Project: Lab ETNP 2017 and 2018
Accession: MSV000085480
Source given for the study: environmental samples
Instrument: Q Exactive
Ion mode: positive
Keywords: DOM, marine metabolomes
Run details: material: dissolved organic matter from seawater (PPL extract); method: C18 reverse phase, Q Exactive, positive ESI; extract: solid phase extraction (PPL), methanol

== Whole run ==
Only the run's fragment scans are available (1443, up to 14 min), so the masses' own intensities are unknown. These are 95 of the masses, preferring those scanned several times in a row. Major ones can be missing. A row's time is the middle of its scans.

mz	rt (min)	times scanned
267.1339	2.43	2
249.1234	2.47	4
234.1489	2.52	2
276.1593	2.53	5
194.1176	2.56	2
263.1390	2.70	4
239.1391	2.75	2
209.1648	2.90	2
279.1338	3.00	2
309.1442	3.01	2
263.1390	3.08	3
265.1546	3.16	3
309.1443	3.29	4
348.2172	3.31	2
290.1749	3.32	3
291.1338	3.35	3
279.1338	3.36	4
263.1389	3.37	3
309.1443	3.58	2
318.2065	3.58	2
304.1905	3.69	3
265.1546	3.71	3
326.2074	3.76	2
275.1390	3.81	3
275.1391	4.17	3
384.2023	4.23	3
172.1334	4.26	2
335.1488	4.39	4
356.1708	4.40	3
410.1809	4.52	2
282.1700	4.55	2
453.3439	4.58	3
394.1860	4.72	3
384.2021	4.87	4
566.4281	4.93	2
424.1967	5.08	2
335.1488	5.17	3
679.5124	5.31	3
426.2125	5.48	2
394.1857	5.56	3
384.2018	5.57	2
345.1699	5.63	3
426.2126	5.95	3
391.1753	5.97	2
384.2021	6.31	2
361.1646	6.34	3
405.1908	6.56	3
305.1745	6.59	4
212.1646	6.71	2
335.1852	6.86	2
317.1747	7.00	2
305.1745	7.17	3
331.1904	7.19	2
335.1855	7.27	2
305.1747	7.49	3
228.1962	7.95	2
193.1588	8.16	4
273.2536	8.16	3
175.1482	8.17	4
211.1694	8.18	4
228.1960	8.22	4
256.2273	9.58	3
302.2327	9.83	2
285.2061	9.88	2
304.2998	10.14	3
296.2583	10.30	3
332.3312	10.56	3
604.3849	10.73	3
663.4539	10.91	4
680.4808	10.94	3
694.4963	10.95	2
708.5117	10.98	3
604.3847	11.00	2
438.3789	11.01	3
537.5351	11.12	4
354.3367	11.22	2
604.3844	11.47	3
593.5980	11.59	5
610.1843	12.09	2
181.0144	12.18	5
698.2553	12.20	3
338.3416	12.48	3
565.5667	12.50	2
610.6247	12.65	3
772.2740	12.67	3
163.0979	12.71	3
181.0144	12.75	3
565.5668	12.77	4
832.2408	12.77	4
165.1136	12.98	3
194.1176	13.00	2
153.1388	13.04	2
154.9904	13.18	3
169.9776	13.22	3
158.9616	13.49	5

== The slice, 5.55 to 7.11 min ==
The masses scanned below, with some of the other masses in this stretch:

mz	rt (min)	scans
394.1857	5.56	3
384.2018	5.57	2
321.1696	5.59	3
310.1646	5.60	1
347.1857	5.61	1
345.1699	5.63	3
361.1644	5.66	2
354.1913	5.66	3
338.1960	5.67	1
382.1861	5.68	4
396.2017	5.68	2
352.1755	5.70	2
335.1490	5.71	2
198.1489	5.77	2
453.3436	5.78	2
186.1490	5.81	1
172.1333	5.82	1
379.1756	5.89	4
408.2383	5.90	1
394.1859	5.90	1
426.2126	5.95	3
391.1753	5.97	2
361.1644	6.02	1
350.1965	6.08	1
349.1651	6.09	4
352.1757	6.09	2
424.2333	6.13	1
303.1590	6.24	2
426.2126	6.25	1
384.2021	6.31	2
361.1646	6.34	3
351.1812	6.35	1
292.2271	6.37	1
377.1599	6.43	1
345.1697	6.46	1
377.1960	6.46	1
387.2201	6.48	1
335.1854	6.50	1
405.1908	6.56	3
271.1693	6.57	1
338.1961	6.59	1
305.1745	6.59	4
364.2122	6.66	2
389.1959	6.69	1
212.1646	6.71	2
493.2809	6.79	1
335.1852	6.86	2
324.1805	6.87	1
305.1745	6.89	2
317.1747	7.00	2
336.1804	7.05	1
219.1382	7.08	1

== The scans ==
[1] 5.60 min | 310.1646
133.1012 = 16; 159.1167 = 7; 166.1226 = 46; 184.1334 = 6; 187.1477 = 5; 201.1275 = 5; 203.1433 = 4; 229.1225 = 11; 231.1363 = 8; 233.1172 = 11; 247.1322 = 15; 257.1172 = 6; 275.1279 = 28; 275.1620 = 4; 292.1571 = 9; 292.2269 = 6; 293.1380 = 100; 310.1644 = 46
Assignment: Ion formula C16H24NO5+; adduct and structure open.
Annotated peaks: 310.1644: C16H24NO5+ (precursor); 293.1380: C16H21O5+ loss of NH3; 275.1279: C16H19O4+ loss of H2O + NH3; 257.1172: C16H17O3+ loss of 2 H2O + NH3; 247.1322: C15H19O3+ loss of CH5NO2; 233.1172: C14H17O3+ loss of C2H7NO2; 229.1225: C15H17O2+; 203.1433: C14H19O+; 201.1275: C14H17O+; 187.1477: C14H19+; 184.1334: C10H18NO2+; 166.1226: C10H16NO+; 159.1167: C12H15+; 133.1012: C10H13+

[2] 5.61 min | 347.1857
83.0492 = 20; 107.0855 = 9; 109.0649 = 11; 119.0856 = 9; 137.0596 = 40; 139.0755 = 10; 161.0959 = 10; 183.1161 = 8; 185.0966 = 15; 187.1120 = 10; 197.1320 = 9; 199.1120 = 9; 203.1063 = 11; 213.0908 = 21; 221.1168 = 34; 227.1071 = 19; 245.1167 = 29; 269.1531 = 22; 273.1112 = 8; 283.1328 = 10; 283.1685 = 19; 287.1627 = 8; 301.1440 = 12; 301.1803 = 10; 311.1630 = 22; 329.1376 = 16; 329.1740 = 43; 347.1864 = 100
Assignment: Ion formula C20H27O5+; adduct and structure open.
Annotated peaks: 347.1864: C20H27O5+ (precursor); 329.1740: C20H25O4+ loss of H2O; 301.1803: C19H25O3+ loss of CH2O2; 301.1440: C18H21O4+ loss of C2H6O; 283.1685: C19H23O2+ loss of CH2O2 + H2O; 283.1328: C18H19O3+; 273.1112: C16H17O4+ loss of C4H10O; 269.1531: C18H21O2+ loss of C2H6O3; 245.1167: C15H17O3+; 227.1071: C15H15O2+; 221.1168: C13H17O3+; 213.0908: C14H13O2+; 203.1063: C13H15O2+; 199.1120: C14H15O+; 197.1320: C15H17+; 187.1120: C13H15O+; 185.0966: C13H13O+; 183.1161: C14H15+; 161.0959: C11H13O+; 139.0755: C8H11O2+; 137.0596: C8H9O2+; 119.0856: C9H11+; 109.0649: C7H9O+; 107.0855: C8H11+; 83.0492: C5H7O+

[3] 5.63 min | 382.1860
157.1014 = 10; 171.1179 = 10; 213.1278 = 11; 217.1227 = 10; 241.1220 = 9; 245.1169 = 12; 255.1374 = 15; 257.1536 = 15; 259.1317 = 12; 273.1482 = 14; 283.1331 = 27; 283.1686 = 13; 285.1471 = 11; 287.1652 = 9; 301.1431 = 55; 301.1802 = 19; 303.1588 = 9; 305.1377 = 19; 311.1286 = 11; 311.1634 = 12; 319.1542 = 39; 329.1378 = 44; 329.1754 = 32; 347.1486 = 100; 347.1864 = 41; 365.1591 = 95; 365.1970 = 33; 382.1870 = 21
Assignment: C19H28NO7+; most likely C19H24O7 as [M+NH4]+. No structure assigned.
Annotated peaks: 382.1870: C19H28NO7+ (precursor); 365.1591: C19H25O7+ loss of NH3; 347.1486: C19H23O6+ loss of H2O + NH3; 329.1378: C19H21O5+ loss of 2 H2O + NH3; 319.1542: C18H23O5+ loss of CH5NO2; 311.1286: C19H19O4+; 305.1377: C17H21O5+ loss of C2H7NO2; 303.1588: C18H23O4+ loss of CH5NO3; 301.1431: C18H21O4+; 287.1652: C18H23O3+ loss of CH5NO4; 283.1331: C18H19O3+; 273.1482: C17H21O3+; 257.1536: C17H21O2+; 255.1374: C17H19O2+; 245.1169: C15H17O3+; 241.1220: C16H17O2+; 217.1227: C14H17O2+; 213.1278: C15H17O+; 171.1179: C13H15+; 157.1014: C12H13+

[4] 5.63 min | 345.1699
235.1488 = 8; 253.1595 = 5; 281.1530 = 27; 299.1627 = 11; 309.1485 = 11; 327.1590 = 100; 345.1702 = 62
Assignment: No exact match. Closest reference: Lactucin, C=C1C(=O)OC2C3C(CO)=CC(=O)C3=C(C)CC(O)C12 ([M+H]+ 277.1071), shifted by +68.0626 (+C5H8). Likely C20H24O5, observed as [M+H]+. Treat the relationship as a lead only.
Annotated peaks: 345.1702: C20H25O5+ (precursor); 327.1590: C20H23O4+ loss of H2O; 309.1485: C20H21O3+ loss of 2 H2O; 281.1530: C19H21O2+ loss of CH2O2 + H2O; 253.1595: C18H21O+ loss of C2H4O4; 235.1488: C18H19+

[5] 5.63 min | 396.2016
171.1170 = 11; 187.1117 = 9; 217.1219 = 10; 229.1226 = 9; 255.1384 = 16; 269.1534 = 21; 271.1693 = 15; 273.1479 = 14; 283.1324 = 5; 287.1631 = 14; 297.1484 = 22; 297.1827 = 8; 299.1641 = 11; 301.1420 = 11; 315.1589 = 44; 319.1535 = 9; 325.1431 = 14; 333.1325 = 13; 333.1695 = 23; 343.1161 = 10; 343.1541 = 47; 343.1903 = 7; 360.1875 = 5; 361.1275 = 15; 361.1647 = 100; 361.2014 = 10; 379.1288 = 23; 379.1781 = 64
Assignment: C20H30NO7+; most likely C20H26O7 as [M+NH4]+. No structure assigned.
Annotated peaks: 361.1647: C20H25O6+ loss of H2O + NH3; 343.1541: C20H23O5+ loss of 2 H2O + NH3; 333.1695: C19H25O5+ loss of CH5NO2; 333.1325: C18H21O6+; 325.1431: C20H21O4+; 319.1535: C18H23O5+ loss of C2H7NO2; 315.1589: C19H23O4+; 299.1641: C19H23O3+; 297.1484: C19H21O3+; 283.1324: C18H19O3+; 273.1479: C17H21O3+; 271.1693: C18H23O2+; 269.1534: C18H21O2+; 255.1384: C17H19O2+; 229.1226: C15H17O2+; 217.1219: C14H17O2+; 187.1117: C13H15O+; 171.1170: C13H15+

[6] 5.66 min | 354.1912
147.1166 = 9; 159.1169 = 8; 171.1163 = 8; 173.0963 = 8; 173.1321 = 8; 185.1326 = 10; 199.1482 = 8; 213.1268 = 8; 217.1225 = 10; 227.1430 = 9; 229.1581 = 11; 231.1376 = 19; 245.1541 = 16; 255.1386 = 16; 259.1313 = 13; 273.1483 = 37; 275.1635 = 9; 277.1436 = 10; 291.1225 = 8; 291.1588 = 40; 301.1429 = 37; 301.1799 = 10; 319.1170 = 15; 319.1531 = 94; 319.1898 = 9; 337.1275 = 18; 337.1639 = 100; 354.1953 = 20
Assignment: C18H28NO6+; most likely C18H24O6 as [M+NH4]+. No structure assigned.
Annotated peaks: 354.1953: C18H28NO6+ (precursor); 337.1639: C18H25O6+ loss of NH3; 319.1531: C18H23O5+ loss of H2O + NH3; 301.1429: C18H21O4+ loss of 2 H2O + NH3; 291.1588: C17H23O4+ loss of CH5NO2; 291.1225: C16H19O5+; 277.1436: C16H21O4+ loss of C2H7NO2; 275.1635: C17H23O3+ loss of CH5NO3; 273.1483: C17H21O3+; 255.1386: C17H19O2+; 245.1541: C16H21O2+; 231.1376: C15H19O2+; 229.1581: C16H21O+; 227.1430: C16H19O+; 217.1225: C14H17O2+; 213.1268: C15H17O+; 199.1482: C15H19+; 185.1326: C14H17+; 173.1321: C13H17+; 173.0963: C12H13O+; 171.1163: C13H15+; 159.1169: C12H15+; 147.1166: C11H15+

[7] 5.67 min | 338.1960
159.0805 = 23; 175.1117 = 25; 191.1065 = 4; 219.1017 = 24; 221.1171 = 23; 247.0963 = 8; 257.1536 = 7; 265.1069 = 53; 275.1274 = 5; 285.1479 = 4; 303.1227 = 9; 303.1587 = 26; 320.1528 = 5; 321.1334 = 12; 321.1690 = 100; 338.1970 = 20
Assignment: Ion formula C18H28NO5+; adduct and structure open.
Annotated peaks: 338.1970: C18H28NO5+ (precursor); 321.1690: C18H25O5+ loss of NH3; 303.1587: C18H23O4+ loss of H2O + NH3; 285.1479: C18H21O3+ loss of 2 H2O + NH3; 275.1274: C16H19O4+; 265.1069: C14H17O5+ loss of C4H11N; 257.1536: C17H21O2+; 221.1171: C13H17O3+; 219.1017: C13H15O3+; 191.1065: C12H15O2+; 175.1117: C12H15O+; 159.0805: C11H11O+

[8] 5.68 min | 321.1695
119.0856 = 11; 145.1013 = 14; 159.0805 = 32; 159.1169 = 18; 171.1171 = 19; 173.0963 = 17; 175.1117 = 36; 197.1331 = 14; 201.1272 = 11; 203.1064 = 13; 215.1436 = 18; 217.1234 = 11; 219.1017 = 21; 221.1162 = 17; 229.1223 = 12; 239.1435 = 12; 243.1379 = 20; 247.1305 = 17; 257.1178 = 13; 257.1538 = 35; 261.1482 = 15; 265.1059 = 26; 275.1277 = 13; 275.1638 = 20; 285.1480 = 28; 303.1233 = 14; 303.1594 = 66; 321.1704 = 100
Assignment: Ion formula C18H25O5+; adduct and structure open.
Annotated peaks: 321.1704: C18H25O5+ (precursor); 303.1594: C18H23O4+ loss of H2O; 285.1480: C18H21O3+ loss of 2 H2O; 275.1638: C17H23O3+ loss of CH2O2; 275.1277: C16H19O4+ loss of C2H6O; 261.1482: C16H21O3+ loss of C2H4O2; 257.1538: C17H21O2+ loss of CH2O2 + H2O; 257.1178: C16H17O3+; 243.1379: C16H19O2+ loss of C2H6O3; 239.1435: C17H19O+; 229.1223: C15H17O2+ loss of C3H8O3; 219.1017: C13H15O3+; 217.1234: C14H17O2+; 215.1436: C15H19O+; 203.1064: C13H15O2+; 201.1272: C14H17O+; 197.1331: C15H17+; 175.1117: C12H15O+; 173.0963: C12H13O+; 171.1171: C13H15+; 159.1169: C12H15+; 159.0805: C11H11O+; 145.1013: C11H13+; 119.0856: C9H11+

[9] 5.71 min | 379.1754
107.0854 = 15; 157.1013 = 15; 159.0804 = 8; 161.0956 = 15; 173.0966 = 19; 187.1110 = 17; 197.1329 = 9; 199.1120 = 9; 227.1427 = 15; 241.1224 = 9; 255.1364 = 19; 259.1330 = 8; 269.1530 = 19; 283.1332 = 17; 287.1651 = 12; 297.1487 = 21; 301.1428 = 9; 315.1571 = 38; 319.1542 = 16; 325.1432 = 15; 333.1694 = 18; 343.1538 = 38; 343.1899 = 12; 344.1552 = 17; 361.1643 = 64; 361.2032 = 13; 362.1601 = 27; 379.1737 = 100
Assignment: C20H27O7+; most likely C20H26O7 as [M+H]+. No structure assigned.
Annotated peaks: 379.1737: C20H27O7+ (precursor); 361.1643: C20H25O6+ loss of H2O; 343.1538: C20H23O5+ loss of 2 H2O; 333.1694: C19H25O5+ loss of CH2O2; 325.1432: C20H21O4+ loss of 3 H2O; 319.1542: C18H23O5+ loss of C2H4O2; 301.1428: C18H21O4+ loss of C2H6O3; 297.1487: C19H21O3+; 287.1651: C18H23O3+ loss of C2H4O4; 283.1332: C18H19O3+; 269.1530: C18H21O2+; 259.1330: C16H19O3+; 241.1224: C16H17O2+; 227.1427: C16H19O+; 199.1120: C14H15O+; 197.1329: C15H17+; 187.1110: C13H15O+; 173.0966: C12H13O+; 161.0956: C11H13O+; 159.0804: C11H11O+; 157.1013: C12H13+; 107.0854: C8H11+

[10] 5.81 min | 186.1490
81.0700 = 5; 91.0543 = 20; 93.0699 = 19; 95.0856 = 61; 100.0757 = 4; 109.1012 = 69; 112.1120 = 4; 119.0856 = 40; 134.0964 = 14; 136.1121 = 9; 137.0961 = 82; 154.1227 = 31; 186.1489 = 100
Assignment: Ion formula C10H20NO2+; adduct and structure open.
Annotated peaks: 186.1489: C10H20NO2+ (precursor); 154.1227: C9H16NO+ loss of CH4O; 137.0961: C9H13O+; 136.1121: C9H14N+; 134.0964: C9H12N+; 119.0856: C9H11+; 112.1120: C7H14N+ loss of C3H6O2; 109.1012: C8H13+ loss of C2H7NO2; 100.0757: C5H10NO+ loss of C5H10O; 95.0856: C7H11+ loss of C3H9NO2; 93.0699: C7H9+; 91.0543: C7H7+; 81.0700: C6H9+

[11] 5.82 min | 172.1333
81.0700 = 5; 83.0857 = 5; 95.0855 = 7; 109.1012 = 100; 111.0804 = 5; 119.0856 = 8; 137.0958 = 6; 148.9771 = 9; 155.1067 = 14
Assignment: C9H18NO2+; most likely C9H14O2 as [M+NH4]+. No structure assigned.
Annotated peaks: 155.1067: C9H15O2+ loss of NH3; 137.0958: C9H13O+ loss of H2O + NH3; 119.0856: C9H11+ loss of 2 H2O + NH3; 111.0804: C7H11O+ loss of C2H7NO; 109.1012: C8H13+ loss of CH5NO2; 95.0855: C7H11+ loss of C2H7NO2; 83.0857: C6H11+ loss of C3H7NO2; 81.0700: C6H9+ loss of C3H9NO2

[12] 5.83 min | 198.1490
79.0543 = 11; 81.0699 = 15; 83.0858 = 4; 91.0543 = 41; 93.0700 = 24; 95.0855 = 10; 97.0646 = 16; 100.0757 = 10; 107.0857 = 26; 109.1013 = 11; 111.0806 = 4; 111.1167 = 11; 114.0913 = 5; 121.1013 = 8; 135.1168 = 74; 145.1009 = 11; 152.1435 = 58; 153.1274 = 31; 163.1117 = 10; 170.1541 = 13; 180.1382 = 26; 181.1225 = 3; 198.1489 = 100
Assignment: Ion formula C11H20NO2+; adduct and structure open.
Annotated peaks: 198.1489: C11H20NO2+ (precursor); 181.1225: C11H17O2+ loss of NH3; 180.1382: C11H18NO+ loss of H2O; 170.1541: C10H20NO+ loss of CO; 163.1117: C11H15O+ loss of H2O + NH3; 153.1274: C10H17O+ loss of CH3NO; 152.1435: C10H18N+ loss of CH2O2; 145.1009: C11H13+ loss of 2 H2O + NH3; 135.1168: C10H15+ loss of CH5NO2; 121.1013: C9H13+ loss of C2H7NO2; 114.0913: C6H12NO+ loss of C5H8O; 111.1167: C8H15+ loss of C3H5NO2; 111.0806: C7H11O+ loss of C4H9NO; 109.1013: C8H13+ loss of C3H7NO2; 107.0857: C8H11+ loss of C3H9NO2; 100.0757: C5H10NO+ loss of C6H10O; 97.0646: C6H9O+; 95.0855: C7H11+; 93.0700: C7H9+; 91.0543: C7H7+; 83.0858: C6H11+; 81.0699: C6H9+; 79.0543: C6H7+

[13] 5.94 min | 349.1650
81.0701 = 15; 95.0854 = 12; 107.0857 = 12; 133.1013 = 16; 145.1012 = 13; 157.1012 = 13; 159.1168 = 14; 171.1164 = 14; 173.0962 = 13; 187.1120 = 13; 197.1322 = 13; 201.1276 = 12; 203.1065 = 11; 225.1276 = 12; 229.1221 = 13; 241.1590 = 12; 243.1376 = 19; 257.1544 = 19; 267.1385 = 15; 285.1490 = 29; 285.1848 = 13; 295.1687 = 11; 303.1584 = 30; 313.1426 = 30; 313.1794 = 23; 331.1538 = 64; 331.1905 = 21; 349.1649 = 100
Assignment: Ion formula C19H25O6+; adduct and structure open.
Annotated peaks: 349.1649: C19H25O6+ (precursor); 331.1538: C19H23O5+ loss of H2O; 313.1426: C19H21O4+ loss of 2 H2O; 303.1584: C18H23O4+ loss of CH2O2; 285.1490: C18H21O3+ loss of CH2O2 + H2O; 267.1385: C18H19O2+; 257.1544: C17H21O2+ loss of C2H4O4; 243.1376: C16H19O2+; 241.1590: C17H21O+; 229.1221: C15H17O2+; 225.1276: C16H17O+; 203.1065: C13H15O2+; 201.1276: C14H17O+; 197.1322: C15H17+; 187.1120: C13H15O+; 173.0962: C12H13O+; 171.1164: C13H15+; 159.1168: C12H15+; 157.1012: C12H13+; 145.1012: C11H13+; 133.1013: C10H13+; 107.0857: C8H11+; 95.0854: C7H11+; 81.0701: C6H9+

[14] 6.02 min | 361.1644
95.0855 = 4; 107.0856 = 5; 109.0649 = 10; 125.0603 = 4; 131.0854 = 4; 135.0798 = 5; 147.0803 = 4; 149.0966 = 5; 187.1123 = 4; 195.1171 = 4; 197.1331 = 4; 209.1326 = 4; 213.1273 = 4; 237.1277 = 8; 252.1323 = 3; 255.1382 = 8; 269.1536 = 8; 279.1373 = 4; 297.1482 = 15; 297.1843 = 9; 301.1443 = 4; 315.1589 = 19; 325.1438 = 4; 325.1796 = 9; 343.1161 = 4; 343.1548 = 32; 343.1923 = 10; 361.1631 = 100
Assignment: Ion formula C20H25O6+; adduct and structure open.
Annotated peaks: 361.1631: C20H25O6+ (precursor); 343.1548: C20H23O5+ loss of H2O; 325.1438: C20H21O4+ loss of 2 H2O; 315.1589: C19H23O4+ loss of CH2O2; 301.1443: C18H21O4+ loss of C2H4O2; 297.1482: C19H21O3+ loss of CH2O2 + H2O; 279.1373: C19H19O2+; 269.1536: C18H21O2+ loss of C2H4O4; 255.1382: C17H19O2+; 237.1277: C17H17O+; 213.1273: C15H17O+; 209.1326: C16H17+; 197.1331: C15H17+; 195.1171: C15H15+; 187.1123: C13H15O+; 149.0966: C10H13O+; 147.0803: C10H11O+; 135.0798: C9H11O+; 131.0854: C10H11+; 125.0603: C7H9O2+; 109.0649: C7H9O+; 107.0856: C8H11+; 95.0855: C7H11+

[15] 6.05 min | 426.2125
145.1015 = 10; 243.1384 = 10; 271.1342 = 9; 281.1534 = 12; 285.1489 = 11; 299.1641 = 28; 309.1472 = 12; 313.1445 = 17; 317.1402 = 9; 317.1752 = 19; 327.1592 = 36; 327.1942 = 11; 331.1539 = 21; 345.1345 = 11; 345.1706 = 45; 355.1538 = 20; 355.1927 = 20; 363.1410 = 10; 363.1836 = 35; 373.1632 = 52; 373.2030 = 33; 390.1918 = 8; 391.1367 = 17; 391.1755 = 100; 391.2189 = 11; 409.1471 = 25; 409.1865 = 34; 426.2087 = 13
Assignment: C21H32NO8+; most likely C21H28O8 as [M+NH4]+. No structure assigned.
Annotated peaks: 426.2087: C21H32NO8+ (precursor); 409.1865: C21H29O8+ loss of NH3; 391.1755: C21H27O7+ loss of H2O + NH3; 390.1918: C21H28NO6+ loss of 2 H2O; 355.1538: C21H23O5+; 345.1706: C20H25O5+; 345.1345: C19H21O6+; 331.1539: C19H23O5+; 327.1592: C20H23O4+; 317.1752: C19H25O4+; 313.1445: C19H21O4+; 299.1641: C19H23O3+; 285.1489: C18H21O3+; 281.1534: C19H21O2+; 243.1384: C16H19O2+; 145.1015: C11H13+

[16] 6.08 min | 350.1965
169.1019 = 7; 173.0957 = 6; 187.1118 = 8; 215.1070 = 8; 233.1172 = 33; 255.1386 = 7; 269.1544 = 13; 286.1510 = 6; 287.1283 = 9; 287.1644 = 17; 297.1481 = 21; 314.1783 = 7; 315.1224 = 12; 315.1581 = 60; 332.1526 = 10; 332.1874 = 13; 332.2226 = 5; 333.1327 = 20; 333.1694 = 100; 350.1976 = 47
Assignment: Ion formula C19H28NO5+; adduct and structure open.
Annotated peaks: 350.1976: C19H28NO5+ (precursor); 333.1694: C19H25O5+ loss of NH3; 315.1581: C19H23O4+ loss of H2O + NH3; 297.1481: C19H21O3+ loss of 2 H2O + NH3; 287.1644: C18H23O3+ loss of CH5NO2; 287.1283: C17H19O4+; 269.1544: C18H21O2+; 255.1386: C17H19O2+; 233.1172: C14H17O3+; 215.1070: C14H15O2+; 187.1118: C13H15O+; 173.0957: C12H13O+; 169.1019: C13H13+

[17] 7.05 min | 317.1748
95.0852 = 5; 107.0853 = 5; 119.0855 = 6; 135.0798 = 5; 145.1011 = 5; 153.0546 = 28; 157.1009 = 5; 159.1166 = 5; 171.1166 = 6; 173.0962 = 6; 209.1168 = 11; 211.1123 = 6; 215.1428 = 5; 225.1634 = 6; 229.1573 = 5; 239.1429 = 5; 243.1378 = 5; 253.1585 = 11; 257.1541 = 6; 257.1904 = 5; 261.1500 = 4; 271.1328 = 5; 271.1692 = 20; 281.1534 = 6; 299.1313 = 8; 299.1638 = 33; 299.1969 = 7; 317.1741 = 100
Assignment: Ion formula C19H25O4+; adduct and structure open.
Annotated peaks: 317.1741: C19H25O4+ (precursor); 299.1638: C19H23O3+ loss of H2O; 281.1534: C19H21O2+ loss of 2 H2O; 271.1692: C18H23O2+ loss of CH2O2; 271.1328: C17H19O3+ loss of C2H6O; 257.1541: C17H21O2+ loss of C2H4O2; 253.1585: C18H21O+ loss of CH2O2 + H2O; 243.1378: C16H19O2+ loss of C3H6O2; 239.1429: C17H19O+ loss of C2H6O3; 225.1634: C17H21+ loss of C2H4O4; 215.1428: C15H19O+; 211.1123: C15H15O+; 209.1168: C12H17O3+; 173.0962: C12H13O+; 171.1166: C13H15+; 159.1166: C12H15+; 157.1009: C12H13+; 153.0546: C8H9O3+; 145.1011: C11H13+; 135.0798: C9H11O+; 119.0855: C9H11+; 107.0853: C8H11+; 95.0852: C7H11+

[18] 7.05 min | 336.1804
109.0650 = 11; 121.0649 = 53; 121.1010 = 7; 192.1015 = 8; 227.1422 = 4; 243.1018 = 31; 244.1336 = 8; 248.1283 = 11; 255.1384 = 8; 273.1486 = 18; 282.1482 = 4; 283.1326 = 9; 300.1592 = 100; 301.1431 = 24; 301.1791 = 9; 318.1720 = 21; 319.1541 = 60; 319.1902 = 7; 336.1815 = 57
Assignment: Ion formula C18H26NO5+; adduct and structure open.
Annotated peaks: 336.1815: C18H26NO5+ (precursor); 319.1541: C18H23O5+ loss of NH3; 301.1431: C18H21O4+ loss of H2O + NH3; 300.1592: C18H22NO3+ loss of 2 H2O; 283.1326: C18H19O3+ loss of 2 H2O + NH3; 282.1482: C18H20NO2+ loss of 3 H2O; 273.1486: C17H21O3+ loss of CH5NO2; 255.1384: C17H19O2+; 248.1283: C14H18NO3+ loss of C4H8O2; 244.1336: C15H18NO2+ loss of C3H8O3; 243.1018: C15H15O3+; 227.1422: C16H19O+; 192.1015: C11H14NO2+; 121.1010: C9H13+; 121.0649: C8H9O+; 109.0650: C7H9O+

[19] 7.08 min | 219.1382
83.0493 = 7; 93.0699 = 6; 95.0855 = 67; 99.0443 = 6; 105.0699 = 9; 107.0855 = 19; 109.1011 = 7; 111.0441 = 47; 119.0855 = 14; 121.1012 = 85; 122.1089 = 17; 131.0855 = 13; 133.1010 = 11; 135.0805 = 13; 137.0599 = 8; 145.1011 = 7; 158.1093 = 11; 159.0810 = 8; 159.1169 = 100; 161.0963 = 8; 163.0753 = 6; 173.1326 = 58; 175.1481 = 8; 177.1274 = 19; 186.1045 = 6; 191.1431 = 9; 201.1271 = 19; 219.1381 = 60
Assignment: Ion formula C14H19O2+; adduct and structure open.
Annotated peaks: 219.1381: C14H19O2+ (precursor); 201.1271: C14H17O+ loss of H2O; 191.1431: C13H19O+ loss of CO; 177.1274: C12H17O+ loss of C2H2O; 175.1481: C13H19+ loss of CO2; 173.1326: C13H17+ loss of CH2O2; 163.0753: C10H11O2+ loss of C4H8; 161.0963: C11H13O+ loss of C3H6O; 159.1169: C12H15+ loss of C2H4O2; 159.0810: C11H11O+ loss of C3H8O; 158.1093: C12H14+•; 145.1011: C11H13+ loss of C3H6O2; 137.0599: C8H9O2+ loss of C6H10; 135.0805: C9H11O+ loss of C5H8O; 133.1010: C10H13+ loss of C4H6O2; 131.0855: C10H11+ loss of C4H8O2; 121.1012: C9H13+ loss of C5H6O2; 119.0855: C9H11+; 111.0441: C6H7O2+; 109.1011: C8H13+; 107.0855: C8H11+; 105.0699: C8H9+; 99.0443: C5H7O2+; 95.0855: C7H11+; 93.0699: C7H9+; 83.0493: C5H7O+

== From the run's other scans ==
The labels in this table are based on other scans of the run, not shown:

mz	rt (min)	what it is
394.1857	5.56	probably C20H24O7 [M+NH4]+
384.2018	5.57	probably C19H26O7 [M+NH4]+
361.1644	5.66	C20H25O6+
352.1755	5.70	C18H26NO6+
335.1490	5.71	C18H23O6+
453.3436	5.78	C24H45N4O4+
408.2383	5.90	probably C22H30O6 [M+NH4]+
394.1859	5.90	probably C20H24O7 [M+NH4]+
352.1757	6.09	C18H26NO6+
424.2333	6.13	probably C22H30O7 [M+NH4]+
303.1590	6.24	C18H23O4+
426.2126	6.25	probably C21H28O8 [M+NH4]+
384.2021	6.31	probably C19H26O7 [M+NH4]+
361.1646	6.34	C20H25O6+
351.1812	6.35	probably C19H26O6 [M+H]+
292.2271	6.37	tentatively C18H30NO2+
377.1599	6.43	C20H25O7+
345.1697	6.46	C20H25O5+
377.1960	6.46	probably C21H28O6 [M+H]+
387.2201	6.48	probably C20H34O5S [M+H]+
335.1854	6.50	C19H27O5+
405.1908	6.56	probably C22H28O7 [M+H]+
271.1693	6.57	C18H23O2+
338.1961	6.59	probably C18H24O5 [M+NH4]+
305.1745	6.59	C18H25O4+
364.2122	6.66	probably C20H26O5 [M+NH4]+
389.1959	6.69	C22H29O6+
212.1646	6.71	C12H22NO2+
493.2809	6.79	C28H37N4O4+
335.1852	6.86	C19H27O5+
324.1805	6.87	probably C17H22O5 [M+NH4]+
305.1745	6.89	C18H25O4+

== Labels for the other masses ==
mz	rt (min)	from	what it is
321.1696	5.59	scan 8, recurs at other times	C18H25O5+ (perhaps background, or a peak's tail)
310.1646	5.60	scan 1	C16H24NO5+
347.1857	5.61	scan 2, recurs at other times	C20H27O5+ (perhaps background, or a peak's tail)
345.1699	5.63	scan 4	probably C20H24O5 [M+H]+
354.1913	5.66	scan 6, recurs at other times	probably C18H24O6 [M+NH4]+ (perhaps background, or a peak's tail)
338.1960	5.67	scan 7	C18H28NO5+
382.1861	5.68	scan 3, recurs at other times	probably C19H24O7 [M+NH4]+ (perhaps background, or a peak's tail)
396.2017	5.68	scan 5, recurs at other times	probably C20H26O7 [M+NH4]+ (perhaps background, or a peak's tail)
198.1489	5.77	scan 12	C11H20NO2+
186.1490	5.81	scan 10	C10H20NO2+
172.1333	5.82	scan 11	probably C9H14O2 [M+NH4]+
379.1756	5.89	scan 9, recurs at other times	probably C20H26O7 [M+H]+ (perhaps background, or a peak's tail)
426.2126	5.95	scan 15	probably C21H28O8 [M+NH4]+
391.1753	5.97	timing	probably [M+H-H2O]+ of the molecule that gives 426.2126 (C21H28O8)
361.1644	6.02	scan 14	C20H25O6+
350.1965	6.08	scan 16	C19H28NO5+
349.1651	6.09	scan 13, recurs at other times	C19H25O6+ (perhaps background, or a peak's tail)
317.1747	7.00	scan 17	C19H25O4+
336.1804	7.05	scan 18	C18H26NO5+
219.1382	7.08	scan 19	C14H19O2+

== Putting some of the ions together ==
- At 5.95 min, 2 masses probably come from one molecule, C21H28O8: 426.2126 [M+NH4]+ and 391.1753 [M+H-H2O]+.